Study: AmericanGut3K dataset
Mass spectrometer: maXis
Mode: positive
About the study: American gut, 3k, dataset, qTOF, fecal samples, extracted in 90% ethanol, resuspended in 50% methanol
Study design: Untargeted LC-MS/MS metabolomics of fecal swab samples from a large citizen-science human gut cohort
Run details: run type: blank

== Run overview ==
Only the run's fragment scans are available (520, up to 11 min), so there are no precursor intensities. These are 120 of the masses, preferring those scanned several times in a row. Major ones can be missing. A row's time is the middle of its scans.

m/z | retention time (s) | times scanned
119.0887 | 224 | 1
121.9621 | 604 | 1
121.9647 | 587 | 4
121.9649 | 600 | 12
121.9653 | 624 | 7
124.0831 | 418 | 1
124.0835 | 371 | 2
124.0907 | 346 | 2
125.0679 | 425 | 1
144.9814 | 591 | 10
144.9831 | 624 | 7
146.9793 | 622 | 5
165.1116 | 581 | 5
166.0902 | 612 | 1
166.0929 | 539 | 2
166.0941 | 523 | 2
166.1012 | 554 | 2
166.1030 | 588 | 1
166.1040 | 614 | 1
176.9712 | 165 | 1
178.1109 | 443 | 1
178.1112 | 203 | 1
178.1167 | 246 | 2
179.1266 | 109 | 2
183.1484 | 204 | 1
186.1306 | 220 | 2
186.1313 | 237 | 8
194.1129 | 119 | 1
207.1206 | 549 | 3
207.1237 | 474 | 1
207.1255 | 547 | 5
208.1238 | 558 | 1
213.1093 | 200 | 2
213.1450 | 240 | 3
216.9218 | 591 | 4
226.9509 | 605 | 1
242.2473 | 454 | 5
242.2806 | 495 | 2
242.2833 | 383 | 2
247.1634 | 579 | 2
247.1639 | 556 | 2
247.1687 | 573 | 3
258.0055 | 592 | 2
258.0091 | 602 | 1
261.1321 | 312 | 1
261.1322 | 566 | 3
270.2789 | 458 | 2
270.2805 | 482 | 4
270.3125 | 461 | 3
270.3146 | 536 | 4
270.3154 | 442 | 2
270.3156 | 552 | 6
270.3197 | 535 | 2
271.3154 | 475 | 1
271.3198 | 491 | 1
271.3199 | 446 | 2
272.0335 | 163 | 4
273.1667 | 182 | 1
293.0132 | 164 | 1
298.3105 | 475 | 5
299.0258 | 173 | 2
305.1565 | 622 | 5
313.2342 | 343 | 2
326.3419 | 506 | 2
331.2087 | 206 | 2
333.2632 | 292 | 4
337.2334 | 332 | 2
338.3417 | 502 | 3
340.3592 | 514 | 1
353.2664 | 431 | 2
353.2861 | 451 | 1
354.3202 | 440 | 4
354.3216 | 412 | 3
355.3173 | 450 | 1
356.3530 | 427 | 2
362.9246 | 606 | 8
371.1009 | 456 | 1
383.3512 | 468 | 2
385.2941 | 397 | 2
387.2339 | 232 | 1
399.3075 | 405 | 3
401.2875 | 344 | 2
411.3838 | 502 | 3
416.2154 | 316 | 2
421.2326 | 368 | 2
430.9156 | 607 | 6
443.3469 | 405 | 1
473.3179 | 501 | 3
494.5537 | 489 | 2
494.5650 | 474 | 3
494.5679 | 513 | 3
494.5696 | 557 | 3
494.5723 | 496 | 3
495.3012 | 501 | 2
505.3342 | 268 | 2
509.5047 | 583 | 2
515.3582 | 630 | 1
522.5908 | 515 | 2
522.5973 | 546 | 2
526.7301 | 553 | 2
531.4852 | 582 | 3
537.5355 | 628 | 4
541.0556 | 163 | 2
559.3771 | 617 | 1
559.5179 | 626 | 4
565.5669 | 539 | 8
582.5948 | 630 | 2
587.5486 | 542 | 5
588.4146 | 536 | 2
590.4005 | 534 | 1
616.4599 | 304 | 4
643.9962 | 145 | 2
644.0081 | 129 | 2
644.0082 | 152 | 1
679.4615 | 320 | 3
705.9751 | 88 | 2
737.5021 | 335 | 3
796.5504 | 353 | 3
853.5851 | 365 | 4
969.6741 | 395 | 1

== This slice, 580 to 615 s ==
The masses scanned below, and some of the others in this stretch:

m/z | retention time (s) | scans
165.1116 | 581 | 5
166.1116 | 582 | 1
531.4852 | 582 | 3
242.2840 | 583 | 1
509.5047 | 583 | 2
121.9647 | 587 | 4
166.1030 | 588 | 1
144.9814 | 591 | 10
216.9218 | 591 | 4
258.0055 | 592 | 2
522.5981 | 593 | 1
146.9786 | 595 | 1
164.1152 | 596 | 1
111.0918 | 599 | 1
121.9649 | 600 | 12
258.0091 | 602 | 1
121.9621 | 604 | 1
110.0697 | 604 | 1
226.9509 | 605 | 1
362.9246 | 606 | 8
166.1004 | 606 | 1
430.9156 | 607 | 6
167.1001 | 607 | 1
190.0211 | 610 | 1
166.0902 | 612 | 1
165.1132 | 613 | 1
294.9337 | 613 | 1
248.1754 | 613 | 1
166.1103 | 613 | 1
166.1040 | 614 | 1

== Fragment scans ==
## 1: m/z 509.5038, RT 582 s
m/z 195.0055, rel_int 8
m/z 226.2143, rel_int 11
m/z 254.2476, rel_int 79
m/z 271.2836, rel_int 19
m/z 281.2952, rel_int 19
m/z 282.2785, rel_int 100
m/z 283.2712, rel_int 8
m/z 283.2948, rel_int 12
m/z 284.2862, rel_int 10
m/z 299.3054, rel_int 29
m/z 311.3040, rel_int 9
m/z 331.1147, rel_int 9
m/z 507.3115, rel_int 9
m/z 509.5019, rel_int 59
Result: Ion formula probably C32H65N2O2+. A better scan would help confirm this. Confidence 0.79.
Annotated peaks: 509.5019 precursor; 311.3040 C19H39N2O+; 299.3054 C18H39N2O+; 282.2785 C18H36NO+; 281.2952 C18H37N2+; 254.2476 C16H32NO+

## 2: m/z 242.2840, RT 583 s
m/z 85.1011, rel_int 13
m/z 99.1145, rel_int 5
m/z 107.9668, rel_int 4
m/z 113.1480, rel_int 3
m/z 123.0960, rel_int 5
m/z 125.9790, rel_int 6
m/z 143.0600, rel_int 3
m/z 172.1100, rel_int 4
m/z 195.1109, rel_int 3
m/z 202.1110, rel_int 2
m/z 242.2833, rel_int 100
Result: Composition C16H36N+; not identified further.

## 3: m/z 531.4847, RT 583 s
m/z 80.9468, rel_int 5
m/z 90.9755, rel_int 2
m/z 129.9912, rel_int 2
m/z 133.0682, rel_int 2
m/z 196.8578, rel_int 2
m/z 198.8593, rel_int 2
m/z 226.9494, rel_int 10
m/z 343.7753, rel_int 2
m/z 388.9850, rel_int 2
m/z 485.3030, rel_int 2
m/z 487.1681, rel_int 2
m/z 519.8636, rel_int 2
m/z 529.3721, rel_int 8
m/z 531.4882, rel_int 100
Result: Ion formula probably C32H64N2NaO2+. Another ion of the same compound would help confirm this.

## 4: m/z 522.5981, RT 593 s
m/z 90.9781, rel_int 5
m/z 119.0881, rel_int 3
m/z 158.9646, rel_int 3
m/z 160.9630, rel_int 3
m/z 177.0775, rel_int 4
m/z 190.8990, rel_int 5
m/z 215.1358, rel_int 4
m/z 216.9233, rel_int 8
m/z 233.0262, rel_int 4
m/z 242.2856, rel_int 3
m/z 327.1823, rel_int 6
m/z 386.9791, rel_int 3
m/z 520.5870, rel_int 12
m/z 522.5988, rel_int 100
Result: Ion formula probably C36H76N+.

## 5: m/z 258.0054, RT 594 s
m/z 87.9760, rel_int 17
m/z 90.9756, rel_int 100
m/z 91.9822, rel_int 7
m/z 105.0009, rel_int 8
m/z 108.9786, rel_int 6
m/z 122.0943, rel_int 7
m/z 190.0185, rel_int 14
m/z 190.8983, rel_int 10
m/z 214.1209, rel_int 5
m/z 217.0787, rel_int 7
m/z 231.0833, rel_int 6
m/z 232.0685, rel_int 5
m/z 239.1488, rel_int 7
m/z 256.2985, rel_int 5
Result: Likely inorganic or metal-containing ion. A better scan would help confirm this. Confidence 0.56.

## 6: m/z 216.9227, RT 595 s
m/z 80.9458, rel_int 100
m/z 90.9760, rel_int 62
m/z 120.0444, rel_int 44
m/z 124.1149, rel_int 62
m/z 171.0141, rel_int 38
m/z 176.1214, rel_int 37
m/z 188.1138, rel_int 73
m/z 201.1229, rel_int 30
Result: Likely salt cluster ion: C2H2O4ClNa4+. A better scan would help confirm this. Confidence 0.95.

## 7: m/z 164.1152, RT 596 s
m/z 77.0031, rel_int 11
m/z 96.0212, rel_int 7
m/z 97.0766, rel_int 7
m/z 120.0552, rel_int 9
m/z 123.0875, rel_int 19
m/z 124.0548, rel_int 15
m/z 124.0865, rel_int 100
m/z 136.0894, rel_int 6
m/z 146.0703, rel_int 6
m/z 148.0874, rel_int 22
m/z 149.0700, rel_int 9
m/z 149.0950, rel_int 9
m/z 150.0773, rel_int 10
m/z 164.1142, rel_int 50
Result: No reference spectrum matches. No formula scored well. By mass alone: 97.0766 C5H9N2+.

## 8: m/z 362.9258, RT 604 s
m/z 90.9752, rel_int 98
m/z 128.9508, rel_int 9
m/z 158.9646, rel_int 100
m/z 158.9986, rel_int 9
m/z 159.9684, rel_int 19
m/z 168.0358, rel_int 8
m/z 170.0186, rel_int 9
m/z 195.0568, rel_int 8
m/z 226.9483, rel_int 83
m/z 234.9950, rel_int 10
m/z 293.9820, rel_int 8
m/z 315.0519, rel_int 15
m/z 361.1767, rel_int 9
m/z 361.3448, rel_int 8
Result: Likely salt cluster ion. Confidence 0.80.

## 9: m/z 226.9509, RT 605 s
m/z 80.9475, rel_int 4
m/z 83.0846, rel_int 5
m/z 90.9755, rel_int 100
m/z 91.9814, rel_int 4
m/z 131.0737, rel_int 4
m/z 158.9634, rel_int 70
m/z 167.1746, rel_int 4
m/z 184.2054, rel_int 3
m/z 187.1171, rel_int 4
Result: Likely salt cluster ion. Confidence 0.97.

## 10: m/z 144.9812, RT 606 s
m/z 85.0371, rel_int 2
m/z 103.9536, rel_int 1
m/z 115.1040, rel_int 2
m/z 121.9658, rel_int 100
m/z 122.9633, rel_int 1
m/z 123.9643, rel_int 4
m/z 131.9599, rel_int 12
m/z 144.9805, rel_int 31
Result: Likely inorganic or metal-containing ion. Confidence 0.80.

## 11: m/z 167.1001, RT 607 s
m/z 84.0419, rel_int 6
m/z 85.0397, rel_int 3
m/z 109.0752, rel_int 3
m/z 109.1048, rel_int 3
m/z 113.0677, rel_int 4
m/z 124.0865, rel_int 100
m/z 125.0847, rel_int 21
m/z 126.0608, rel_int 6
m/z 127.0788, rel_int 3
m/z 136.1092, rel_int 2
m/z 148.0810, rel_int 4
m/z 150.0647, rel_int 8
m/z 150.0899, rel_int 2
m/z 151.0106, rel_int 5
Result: C8H12N3O+; most likely C8H11N3O as [M+H]+. No structure assigned. The selected precursor is its M+1 isotope peak. Confidence 0.76.

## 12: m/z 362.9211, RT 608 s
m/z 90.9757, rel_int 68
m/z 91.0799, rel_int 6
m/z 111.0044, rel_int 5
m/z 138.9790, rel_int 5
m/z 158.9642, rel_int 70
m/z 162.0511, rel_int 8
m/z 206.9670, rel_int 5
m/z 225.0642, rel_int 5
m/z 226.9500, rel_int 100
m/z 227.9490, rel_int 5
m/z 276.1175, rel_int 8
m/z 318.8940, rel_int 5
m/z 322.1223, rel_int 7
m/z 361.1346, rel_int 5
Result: Likely inorganic or metal-containing ion. Confidence 0.80.

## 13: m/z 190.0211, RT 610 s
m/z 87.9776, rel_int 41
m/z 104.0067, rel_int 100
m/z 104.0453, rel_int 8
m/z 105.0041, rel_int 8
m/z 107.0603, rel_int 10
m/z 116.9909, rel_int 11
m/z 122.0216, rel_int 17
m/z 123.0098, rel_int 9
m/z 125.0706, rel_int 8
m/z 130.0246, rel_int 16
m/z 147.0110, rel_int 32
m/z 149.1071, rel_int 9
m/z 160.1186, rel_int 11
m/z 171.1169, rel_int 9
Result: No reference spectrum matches. No formula scored well.

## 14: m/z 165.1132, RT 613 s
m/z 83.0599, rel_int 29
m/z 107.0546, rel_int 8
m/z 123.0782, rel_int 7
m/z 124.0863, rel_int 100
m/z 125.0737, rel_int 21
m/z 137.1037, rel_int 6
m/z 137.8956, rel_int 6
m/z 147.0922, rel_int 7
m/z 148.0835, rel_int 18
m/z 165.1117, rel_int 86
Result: Composition C8H13N4+; not identified further. A better scan would help confirm this. Confidence 0.95.
Annotated peaks: 165.1117 precursor; 124.0863 C6H10N3+ loss of C2H3N; 83.0599 C4H7N2+ loss of C4H6N2

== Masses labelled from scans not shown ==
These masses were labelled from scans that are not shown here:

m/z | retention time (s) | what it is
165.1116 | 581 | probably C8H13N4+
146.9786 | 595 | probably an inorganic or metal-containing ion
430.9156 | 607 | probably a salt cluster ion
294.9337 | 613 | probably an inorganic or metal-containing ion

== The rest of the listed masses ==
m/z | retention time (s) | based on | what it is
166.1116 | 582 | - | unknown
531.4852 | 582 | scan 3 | tentatively C32H64N2NaO2+
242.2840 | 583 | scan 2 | probably C16H36N+
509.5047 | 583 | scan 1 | tentatively C32H65N2O2+
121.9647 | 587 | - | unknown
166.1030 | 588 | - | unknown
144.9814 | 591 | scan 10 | probably an inorganic or metal-containing ion
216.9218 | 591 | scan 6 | probably a salt cluster ion
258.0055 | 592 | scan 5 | probably an inorganic or metal-containing ion
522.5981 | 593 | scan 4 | tentatively C36H76N+
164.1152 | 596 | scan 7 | unknown
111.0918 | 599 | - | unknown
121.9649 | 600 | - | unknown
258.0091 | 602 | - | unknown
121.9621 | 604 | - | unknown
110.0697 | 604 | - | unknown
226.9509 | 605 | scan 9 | probably a salt cluster ion
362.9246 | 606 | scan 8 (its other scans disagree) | probably a salt cluster ion
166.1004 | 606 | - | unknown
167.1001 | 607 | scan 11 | perhaps an isotope peak of C8H12N3O+
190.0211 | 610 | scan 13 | unknown
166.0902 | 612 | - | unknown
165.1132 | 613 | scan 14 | probably C8H13N4+
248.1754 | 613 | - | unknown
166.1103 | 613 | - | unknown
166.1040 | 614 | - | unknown